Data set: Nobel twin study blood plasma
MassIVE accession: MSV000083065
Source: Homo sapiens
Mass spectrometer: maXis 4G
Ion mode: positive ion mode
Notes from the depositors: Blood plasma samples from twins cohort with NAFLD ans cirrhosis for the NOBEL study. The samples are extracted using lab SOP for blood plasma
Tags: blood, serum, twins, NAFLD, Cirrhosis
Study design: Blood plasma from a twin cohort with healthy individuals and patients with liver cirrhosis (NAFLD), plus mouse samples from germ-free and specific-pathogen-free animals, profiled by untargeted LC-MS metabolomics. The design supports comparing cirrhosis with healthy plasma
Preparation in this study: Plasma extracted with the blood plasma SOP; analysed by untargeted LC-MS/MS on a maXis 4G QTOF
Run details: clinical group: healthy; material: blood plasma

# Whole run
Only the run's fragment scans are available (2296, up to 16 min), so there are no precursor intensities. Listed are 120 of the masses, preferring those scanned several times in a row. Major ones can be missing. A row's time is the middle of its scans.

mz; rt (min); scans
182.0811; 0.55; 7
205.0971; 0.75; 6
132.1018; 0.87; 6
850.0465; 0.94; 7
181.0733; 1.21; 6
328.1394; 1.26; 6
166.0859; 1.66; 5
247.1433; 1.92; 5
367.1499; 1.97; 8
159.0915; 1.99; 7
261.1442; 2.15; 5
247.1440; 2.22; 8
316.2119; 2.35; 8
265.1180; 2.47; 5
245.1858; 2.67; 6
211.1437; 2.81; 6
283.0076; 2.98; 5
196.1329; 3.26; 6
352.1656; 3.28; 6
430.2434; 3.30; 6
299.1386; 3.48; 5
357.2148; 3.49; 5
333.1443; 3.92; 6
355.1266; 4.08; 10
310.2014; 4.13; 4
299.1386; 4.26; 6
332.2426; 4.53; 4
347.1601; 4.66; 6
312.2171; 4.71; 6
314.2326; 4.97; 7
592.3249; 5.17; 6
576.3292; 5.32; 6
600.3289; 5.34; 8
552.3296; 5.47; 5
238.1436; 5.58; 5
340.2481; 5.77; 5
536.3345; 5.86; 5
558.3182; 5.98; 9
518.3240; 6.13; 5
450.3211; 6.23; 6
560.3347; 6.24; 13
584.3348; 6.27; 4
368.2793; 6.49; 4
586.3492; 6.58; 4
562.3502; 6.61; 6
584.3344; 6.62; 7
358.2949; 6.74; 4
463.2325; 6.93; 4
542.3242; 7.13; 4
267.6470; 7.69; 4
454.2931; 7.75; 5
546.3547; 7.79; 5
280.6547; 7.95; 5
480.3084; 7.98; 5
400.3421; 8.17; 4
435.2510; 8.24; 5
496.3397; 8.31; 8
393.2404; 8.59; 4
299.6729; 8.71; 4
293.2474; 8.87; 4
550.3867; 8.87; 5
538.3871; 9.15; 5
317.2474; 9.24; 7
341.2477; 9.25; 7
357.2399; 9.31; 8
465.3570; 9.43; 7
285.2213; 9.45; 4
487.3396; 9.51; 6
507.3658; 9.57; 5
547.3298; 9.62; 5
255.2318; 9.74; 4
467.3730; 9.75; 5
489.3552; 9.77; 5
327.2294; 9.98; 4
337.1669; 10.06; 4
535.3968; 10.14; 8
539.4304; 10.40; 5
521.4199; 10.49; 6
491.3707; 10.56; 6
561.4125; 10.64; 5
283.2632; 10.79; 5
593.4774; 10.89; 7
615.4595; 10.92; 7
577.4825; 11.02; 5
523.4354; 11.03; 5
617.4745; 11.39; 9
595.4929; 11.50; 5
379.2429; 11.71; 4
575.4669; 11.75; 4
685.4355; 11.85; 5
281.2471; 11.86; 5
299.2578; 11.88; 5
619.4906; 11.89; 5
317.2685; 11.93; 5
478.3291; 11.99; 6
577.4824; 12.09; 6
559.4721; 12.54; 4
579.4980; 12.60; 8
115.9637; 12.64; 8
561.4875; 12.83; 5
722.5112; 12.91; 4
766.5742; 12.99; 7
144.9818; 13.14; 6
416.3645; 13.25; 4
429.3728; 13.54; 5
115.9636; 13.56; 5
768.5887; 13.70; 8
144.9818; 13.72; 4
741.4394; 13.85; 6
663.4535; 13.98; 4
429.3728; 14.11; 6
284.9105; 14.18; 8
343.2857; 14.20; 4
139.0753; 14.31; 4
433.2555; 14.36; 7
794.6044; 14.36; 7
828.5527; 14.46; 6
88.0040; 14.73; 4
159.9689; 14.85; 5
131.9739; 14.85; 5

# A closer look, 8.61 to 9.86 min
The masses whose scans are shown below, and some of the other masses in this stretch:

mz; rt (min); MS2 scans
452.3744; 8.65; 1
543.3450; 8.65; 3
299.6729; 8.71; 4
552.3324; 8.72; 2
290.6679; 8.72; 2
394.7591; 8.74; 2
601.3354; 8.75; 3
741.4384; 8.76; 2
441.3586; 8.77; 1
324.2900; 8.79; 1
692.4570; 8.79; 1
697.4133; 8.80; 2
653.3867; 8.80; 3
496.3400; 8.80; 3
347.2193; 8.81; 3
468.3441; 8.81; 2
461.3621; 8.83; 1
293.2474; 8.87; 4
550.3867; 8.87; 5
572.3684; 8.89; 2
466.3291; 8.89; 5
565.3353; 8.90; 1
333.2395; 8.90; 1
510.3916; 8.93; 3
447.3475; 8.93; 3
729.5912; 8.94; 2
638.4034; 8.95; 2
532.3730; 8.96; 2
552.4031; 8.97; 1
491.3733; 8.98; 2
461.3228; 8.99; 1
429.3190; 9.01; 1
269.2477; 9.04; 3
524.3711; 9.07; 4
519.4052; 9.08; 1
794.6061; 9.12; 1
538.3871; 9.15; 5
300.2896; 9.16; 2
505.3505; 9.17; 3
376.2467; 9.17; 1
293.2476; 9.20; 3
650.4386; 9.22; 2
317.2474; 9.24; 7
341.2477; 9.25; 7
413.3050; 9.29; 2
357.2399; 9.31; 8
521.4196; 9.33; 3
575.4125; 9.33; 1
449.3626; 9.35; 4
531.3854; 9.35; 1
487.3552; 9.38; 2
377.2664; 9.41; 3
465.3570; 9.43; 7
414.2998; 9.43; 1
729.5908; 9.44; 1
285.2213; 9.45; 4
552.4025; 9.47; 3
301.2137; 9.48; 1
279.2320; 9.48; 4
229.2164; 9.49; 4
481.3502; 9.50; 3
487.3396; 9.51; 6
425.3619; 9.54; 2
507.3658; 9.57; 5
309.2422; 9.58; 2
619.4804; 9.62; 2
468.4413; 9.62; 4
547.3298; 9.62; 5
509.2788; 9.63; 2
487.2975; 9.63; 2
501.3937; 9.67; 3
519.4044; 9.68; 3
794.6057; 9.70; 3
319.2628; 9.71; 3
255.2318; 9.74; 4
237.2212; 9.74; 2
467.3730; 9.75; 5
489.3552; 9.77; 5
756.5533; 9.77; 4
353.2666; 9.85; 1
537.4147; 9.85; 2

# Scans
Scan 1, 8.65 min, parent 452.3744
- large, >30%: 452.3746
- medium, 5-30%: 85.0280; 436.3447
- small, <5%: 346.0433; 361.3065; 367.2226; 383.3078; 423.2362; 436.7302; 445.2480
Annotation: Ion formula probably C27H50NO4+. This scan alone may not settle the call.

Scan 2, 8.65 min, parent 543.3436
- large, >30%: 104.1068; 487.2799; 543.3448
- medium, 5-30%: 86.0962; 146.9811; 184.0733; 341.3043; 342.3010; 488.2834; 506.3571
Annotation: Neutral losses: C4H8 to 487.2799. By mass alone: 104.1068 C5H14NO+, 86.0962 C5H12N+. No confident formula. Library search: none.

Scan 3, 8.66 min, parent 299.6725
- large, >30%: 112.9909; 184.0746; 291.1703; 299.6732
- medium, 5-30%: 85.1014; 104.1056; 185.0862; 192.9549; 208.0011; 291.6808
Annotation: By mass alone: 85.1014 C6H13+. No confident formula. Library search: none.

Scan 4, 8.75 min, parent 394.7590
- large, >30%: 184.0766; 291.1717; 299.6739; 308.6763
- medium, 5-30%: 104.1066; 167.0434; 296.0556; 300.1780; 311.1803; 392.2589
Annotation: By mass alone: 104.1066 C5H14NO+. No confident formula. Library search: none.

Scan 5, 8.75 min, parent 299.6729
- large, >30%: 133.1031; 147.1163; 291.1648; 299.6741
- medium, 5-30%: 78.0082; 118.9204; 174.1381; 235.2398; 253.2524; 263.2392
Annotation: No confident formula. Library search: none.

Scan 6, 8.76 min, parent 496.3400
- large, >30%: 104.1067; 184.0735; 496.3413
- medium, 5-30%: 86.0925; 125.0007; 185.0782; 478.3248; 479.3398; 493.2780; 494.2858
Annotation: LPC 16:0, C24H50NO7P, [M+H]+; lysophosphatidylcholine by its class-specific fragments. The spectrum gives chain length, not branching or attachment site.
Peaks:
- 496.3413: precursor
- 104.1067: C5H14NO+

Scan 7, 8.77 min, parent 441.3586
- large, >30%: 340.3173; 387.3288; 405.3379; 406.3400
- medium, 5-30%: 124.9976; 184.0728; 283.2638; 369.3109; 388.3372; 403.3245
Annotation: Ion formula C26H49O5+; adduct and structure open. This scan alone may not settle the call.

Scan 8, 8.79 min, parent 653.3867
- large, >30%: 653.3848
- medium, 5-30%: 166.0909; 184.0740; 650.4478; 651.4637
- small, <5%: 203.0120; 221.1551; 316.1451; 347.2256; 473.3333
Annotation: No confident formula. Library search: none.

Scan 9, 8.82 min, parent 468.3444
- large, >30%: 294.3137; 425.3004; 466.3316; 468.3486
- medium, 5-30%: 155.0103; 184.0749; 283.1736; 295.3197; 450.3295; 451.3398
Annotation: Ion formula C23H51NO6P+; adduct and structure open. This scan alone may not settle the call.

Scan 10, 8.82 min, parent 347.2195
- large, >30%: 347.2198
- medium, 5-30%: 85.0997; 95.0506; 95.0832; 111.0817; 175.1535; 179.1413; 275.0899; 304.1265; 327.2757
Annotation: Ion formula probably C19H32NaO4+. This scan alone may not settle the call.

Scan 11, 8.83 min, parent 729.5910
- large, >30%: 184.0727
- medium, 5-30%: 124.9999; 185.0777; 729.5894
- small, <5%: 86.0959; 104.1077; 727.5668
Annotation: Level 3: SM 36:2;O2 | C41H81N2O6P | [M+H]+.
Peaks:
- 729.5894: precursor
- 124.9999: C2H6O4P+

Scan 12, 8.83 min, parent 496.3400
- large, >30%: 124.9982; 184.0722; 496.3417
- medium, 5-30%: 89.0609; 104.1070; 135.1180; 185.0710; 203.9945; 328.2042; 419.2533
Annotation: Fragments are those of a lysophosphatidylcholine. Mass fits LPC 16:0, C24H50NO7P, as [M+H]+. Branching and the place of the chain on the backbone are not determined.
Peaks:
- 496.3417: precursor
- 419.2533: C21H40O6P+
- 104.1070: C5H14NO+

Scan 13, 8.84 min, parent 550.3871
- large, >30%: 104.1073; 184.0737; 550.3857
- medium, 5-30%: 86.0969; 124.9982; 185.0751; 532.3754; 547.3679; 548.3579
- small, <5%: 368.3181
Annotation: Fragments are those of a lysophosphatidylcholine. Mass fits LPC 20:1, C28H56NO7P, as [M+H]+.
Peaks:
- 550.3857: precursor
- 532.3754: C28H55NO6P+ loss of H2O
- 104.1073: C5H14NO+
- 86.0969: C5H12N+

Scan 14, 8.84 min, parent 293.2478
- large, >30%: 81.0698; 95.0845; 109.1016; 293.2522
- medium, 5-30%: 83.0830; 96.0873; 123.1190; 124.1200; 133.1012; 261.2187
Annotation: By mass alone: 133.1012 C10H13+, 81.0698 C6H9+. No confident formula. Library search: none.

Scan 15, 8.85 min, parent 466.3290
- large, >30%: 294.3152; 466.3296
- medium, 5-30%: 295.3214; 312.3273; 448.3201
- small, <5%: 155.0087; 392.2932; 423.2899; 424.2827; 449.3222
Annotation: Ion formula C23H49NO6P+; adduct and structure open. This scan alone may not settle the call.

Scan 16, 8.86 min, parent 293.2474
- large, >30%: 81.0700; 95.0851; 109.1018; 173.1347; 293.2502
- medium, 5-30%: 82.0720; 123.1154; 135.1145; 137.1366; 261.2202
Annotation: Neutral losses: CH4O to 261.2202. By mass alone: 95.0851 C7H11+, 81.0700 C6H9+. No confident formula. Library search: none.

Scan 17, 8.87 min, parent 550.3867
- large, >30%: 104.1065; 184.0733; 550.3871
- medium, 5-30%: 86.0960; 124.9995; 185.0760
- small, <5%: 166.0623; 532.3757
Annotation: Lipid: LPC 20:1 (C28H56NO7P, [M+H]+).
Peaks:
- 550.3871: precursor
- 532.3757: C28H55NO6P+ loss of H2O
- 124.9995: C2H6O4P+
- 104.1065: C5H14NO+
- 86.0960: C5H12N+

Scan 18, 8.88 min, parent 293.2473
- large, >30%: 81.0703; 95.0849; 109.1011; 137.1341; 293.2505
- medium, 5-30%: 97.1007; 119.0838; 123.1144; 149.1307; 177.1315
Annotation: By mass alone: 109.1011 C8H13+, 97.1007 C7H13+, 95.0849 C7H11+. No confident formula. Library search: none.

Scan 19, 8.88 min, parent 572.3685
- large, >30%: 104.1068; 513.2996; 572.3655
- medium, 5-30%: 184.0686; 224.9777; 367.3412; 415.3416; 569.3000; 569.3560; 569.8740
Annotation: Elutes with scan 13, and the two masses fit one molecule, C28H56NO7P, as [M+H]+ there and [M+Na]+ here. That would make the ion C28H56NNaO7P+.

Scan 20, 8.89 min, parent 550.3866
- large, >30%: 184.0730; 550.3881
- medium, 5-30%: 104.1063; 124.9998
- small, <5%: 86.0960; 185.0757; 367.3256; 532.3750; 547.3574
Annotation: LPC 20:1, C28H56NO7P, [M+H]+; lysophosphatidylcholine by its class-specific fragments. Double-bond position and branching are not determined.
Peaks:
- 550.3881: precursor
- 532.3750: C28H55NO6P+ loss of H2O
- 124.9998: C2H6O4P+
- 104.1063: C5H14NO+
- 86.0960: C5H12N+

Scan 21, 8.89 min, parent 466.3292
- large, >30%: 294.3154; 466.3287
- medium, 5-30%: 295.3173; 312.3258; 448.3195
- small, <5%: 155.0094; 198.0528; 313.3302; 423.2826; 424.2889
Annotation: Likely formula C23H48NO6P ([M+H]+, ion C23H49NO6P+). Class: Glycerophospholipids.
Peaks:
- 466.3287: precursor
- 312.3258: C20H42NO+
- 294.3154: C20H40N+
- 198.0528: C5H13NO5P+
- 155.0094: C3H8O5P+
Candidates for C23H48NO6P [M+H]+, with the chance of each:
- CCCCCCCCC=CCCCCCCCCNCCOP(=O)(O)OCC(O)CO (in silico): 0.09
- something else: 0.91

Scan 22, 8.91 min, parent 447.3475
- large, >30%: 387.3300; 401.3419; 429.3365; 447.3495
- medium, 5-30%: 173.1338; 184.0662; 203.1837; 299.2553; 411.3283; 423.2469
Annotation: Neutral losses: H2O to 429.3365, CH2O2 to 401.3419. No confident formula. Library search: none.

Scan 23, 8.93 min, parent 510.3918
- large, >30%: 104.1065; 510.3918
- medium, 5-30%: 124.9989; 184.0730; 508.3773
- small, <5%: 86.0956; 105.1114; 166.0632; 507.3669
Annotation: Likely formula C26H56NO6P ([M+H]+, ion C26H57NO6P+). Class: Glycerophospholipids.
Peaks:
- 510.3918: precursor
- 124.9989: C2H6O4P+
- 104.1065: C5H14NO+
- 86.0956: C5H12N+

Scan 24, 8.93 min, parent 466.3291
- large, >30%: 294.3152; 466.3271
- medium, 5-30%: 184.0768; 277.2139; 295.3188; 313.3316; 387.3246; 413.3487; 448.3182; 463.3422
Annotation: Ion formula probably C23H49NO6P+.

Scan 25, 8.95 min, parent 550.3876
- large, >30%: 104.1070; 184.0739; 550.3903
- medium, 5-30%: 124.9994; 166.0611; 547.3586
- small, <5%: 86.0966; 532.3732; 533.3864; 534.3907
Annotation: Lipid: LPC 20:1 (C28H56NO7P, [M+H]+). The chain is known only by its carbons and double bonds.
Peaks:
- 550.3903: precursor
- 124.9994: C2H6O4P+
- 104.1070: C5H14NO+
- 86.0966: C5H12N+

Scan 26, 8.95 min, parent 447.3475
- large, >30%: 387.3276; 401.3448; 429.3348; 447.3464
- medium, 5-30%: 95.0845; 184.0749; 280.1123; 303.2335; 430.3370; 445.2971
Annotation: No confident formula. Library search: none.

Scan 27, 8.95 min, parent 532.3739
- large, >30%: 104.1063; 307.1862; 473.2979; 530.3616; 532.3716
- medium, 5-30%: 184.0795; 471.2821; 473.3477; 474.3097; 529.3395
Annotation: Appears at about the same time as scan 23, and the two masses fit one molecule, C26H56NO6P, as [M+H]+ there and [M+Na]+ here. That would make the ion C26H56NNaO6P+.

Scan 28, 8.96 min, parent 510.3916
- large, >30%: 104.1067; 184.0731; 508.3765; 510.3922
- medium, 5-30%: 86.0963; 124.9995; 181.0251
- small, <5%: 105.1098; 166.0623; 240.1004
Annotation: Ion formula C26H57NO6P+; adduct and structure open. Class: Glycerophospholipids.
Peaks:
- 510.3922: precursor
- 181.0251: C5H10O5P+
- 166.0623: C5H13NO3P+
- 124.9995: C2H6O4P+
- 104.1067: C5H14NO+
- 86.0963: C5H12N+

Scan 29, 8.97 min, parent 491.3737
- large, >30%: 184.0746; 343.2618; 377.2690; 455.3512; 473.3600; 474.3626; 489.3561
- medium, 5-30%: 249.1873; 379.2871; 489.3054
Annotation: Neutral losses: 2 H2O to 455.3512. Candidate ion formulas, none certain: C30H51O5+ 0.90. Under C30H51O5+: assigned ions: 473.3600 C30H49O4+, 455.3512 C30H47O3+, 377.2690 C23H37O4+, 343.2618 C23H35O2+. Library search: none.

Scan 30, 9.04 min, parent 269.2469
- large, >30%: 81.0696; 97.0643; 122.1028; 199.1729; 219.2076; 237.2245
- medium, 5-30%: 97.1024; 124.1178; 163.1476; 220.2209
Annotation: Ion formula C17H33O2+; adduct and structure open. Some main peaks are unassigned, so the spectrum may be mixed.

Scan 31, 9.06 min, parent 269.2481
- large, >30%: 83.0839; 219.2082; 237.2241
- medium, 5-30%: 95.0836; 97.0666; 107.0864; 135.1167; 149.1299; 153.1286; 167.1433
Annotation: Ion formula probably C17H33O2+. Some main peaks are unassigned, so the spectrum may be mixed.

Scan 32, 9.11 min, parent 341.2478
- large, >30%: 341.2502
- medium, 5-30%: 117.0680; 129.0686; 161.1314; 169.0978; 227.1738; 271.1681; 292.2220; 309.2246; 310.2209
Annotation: By mass alone: 161.1314 C12H17+. No confident formula. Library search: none.

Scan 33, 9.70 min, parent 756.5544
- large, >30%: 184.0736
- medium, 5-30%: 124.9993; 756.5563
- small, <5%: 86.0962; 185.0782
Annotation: Likely formula C42H78NO8P ([M+H]+, ion C42H79NO8P+). Class: Glycerophospholipids.
Peaks:
- 756.5563: precursor
- 124.9993: C2H6O4P+

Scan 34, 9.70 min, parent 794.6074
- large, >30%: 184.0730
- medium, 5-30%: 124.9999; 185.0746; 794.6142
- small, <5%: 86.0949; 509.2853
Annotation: ether phosphatidylcholine; PC O-38:5; C46H84NO7P; [M+H]+. Only the total of carbons and double bonds is known.
Peaks:
- 124.9999: C2H6O4P+

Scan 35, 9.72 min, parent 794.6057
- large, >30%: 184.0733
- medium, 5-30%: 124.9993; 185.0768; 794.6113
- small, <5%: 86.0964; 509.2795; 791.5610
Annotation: [M+H]+ of PC O-38:5, C46H84NO7P (rule-based lipid annotation).
Peaks:
- 794.6113: precursor
- 124.9993: C2H6O4P+

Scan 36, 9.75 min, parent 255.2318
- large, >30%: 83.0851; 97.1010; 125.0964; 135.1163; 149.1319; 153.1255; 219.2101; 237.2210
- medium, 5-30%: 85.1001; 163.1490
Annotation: Ion formula C16H31O2+; adduct and structure open.
Peaks:
- 237.2210: C16H29O+ loss of H2O
- 219.2101: C16H27+ loss of 2 H2O
- 135.1163: C10H15+
- 125.0964: C8H13O+
- 97.1010: C7H13+
- 85.1001: C6H13+
- 83.0851: C6H11+

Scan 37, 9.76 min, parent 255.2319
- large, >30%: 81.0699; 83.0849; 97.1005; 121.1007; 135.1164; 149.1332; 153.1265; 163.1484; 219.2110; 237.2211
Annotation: Ion formula C16H31O2+; adduct and structure open.
Peaks:
- 237.2211: C16H29O+ loss of H2O
- 219.2110: C16H27+ loss of 2 H2O
- 153.1265: C10H17O+
- 135.1164: C10H15+
- 121.1007: C9H13+
- 97.1005: C7H13+
- 83.0849: C6H11+
- 81.0699: C6H9+

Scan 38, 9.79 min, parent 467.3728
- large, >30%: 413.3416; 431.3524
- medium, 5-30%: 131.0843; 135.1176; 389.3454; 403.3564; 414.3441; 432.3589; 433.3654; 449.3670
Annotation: Ion formula C28H51O5+; adduct and structure open.
Peaks:
- 432.3589: C28H48O3+•
- 431.3524: C28H47O3+ loss of 2 H2O
- 413.3416: C28H45O2+ loss of 3 H2O
- 403.3564: C27H47O2+ loss of CH2O2 + H2O
- 131.0843: C10H11+

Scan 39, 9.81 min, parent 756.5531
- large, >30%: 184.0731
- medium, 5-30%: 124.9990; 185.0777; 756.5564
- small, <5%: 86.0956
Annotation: Likely formula C42H78NO8P ([M+H]+, ion C42H79NO8P+). Class: Glycerophospholipids.
Peaks:
- 756.5564: precursor
- 124.9990: C2H6O4P+

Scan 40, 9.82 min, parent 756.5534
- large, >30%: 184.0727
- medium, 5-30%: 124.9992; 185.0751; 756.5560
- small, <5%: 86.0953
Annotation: [M+H]+ of PC 34:3, C42H78NO8P (rule-based lipid annotation). Sum composition; the individual chains are not resolved.
Peaks:
- 756.5560: precursor
- 124.9992: C2H6O4P+

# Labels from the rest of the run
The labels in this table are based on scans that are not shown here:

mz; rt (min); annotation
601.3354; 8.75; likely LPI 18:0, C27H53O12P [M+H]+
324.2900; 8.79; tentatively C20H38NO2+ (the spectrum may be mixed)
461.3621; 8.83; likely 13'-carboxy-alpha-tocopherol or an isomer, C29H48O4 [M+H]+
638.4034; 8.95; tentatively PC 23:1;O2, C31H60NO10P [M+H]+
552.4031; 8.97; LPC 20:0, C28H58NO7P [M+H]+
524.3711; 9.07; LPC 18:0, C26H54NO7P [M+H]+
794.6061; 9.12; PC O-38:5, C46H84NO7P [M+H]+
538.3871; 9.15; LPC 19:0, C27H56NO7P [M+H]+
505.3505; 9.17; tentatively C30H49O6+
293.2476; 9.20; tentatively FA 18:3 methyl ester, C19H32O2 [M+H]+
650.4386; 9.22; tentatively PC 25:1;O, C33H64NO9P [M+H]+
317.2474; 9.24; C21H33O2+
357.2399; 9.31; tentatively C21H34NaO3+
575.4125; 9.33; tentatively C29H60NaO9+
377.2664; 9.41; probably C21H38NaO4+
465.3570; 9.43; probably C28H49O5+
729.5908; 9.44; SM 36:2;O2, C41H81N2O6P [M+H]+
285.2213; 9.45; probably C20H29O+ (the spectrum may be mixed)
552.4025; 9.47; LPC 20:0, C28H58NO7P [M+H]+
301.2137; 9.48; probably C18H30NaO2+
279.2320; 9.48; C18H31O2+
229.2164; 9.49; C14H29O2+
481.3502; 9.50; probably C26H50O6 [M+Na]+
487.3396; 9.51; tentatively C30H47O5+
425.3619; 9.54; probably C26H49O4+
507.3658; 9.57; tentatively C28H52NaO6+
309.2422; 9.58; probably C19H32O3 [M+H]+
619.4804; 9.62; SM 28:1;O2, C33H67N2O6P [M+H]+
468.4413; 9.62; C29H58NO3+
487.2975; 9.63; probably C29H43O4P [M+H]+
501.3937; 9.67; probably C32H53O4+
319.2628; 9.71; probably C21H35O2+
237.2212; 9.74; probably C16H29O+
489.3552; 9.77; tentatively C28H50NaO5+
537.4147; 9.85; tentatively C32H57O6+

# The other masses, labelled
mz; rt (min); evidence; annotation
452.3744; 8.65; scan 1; tentatively C27H50NO4+
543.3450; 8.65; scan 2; no label
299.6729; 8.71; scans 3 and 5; no label
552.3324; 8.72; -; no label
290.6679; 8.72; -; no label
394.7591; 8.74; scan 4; no label
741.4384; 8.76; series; probably an ethoxylated polymer, in a series 44.026 Da apart in neutral mass
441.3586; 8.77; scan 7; probably C26H49O5+
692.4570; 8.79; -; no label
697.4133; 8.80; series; probably an ethoxylated polymer, in a series 44.026 Da apart in neutral mass
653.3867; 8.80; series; probably an ethoxylated polymer, in a series 44.026 Da apart in neutral mass
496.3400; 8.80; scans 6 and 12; LPC 16:0, C24H50NO7P [M+H]+
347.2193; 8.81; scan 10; tentatively C19H32NaO4+
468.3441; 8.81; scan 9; probably C23H51NO6P+
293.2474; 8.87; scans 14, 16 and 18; no label
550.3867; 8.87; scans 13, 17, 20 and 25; LPC 20:1, C28H56NO7P [M+H]+
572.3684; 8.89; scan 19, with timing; probably [M+Na]+ of the molecule that gives 550.3867 (LPC 20:1)
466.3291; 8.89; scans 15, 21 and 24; probably C23H48NO6P [M+H]+
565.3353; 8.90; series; probably an ethoxylated polymer, in a series 44.026 Da apart in neutral mass
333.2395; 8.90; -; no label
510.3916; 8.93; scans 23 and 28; probably C26H56NO6P [M+H]+
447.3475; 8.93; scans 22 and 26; no label
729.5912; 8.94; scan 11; SM 36:2;O2, C41H81N2O6P [M+H]+
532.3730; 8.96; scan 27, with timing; probably [M+Na]+ of the molecule that gives 510.3916 (C26H56NO6P)
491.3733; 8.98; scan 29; no label
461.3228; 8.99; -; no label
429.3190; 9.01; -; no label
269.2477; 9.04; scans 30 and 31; probably C17H33O2+ (the spectrum may be mixed)
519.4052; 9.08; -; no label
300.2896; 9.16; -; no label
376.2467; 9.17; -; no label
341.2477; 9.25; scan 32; no label
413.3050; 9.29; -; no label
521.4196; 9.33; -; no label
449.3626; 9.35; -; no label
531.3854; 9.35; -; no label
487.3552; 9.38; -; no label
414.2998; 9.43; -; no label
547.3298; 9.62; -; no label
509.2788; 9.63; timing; probably [M+Na]+ of the molecule that gives 487.2975 (C29H43O4P)
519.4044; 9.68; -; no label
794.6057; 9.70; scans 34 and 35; PC O-38:5, C46H84NO7P [M+H]+
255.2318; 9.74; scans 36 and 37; C16H31O2+
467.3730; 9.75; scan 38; C28H51O5+
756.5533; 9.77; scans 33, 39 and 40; PC 34:3, C42H78NO8P [M+H]+
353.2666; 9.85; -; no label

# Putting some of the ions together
- At 8.87 min, 2 masses probably come from one molecule, LPC 20:1 (C28H56NO7P): 550.3867 [M+H]+ and 572.3684 [M+Na]+.
- At 8.93 min, 2 masses probably come from one molecule, C26H56NO6P: 510.3916 [M+H]+ and 532.3730 [M+Na]+.
- At 9.63 min, 2 masses probably come from one molecule, C29H43O4P: 487.2975 [M+H]+ and 509.2788 [M+Na]+.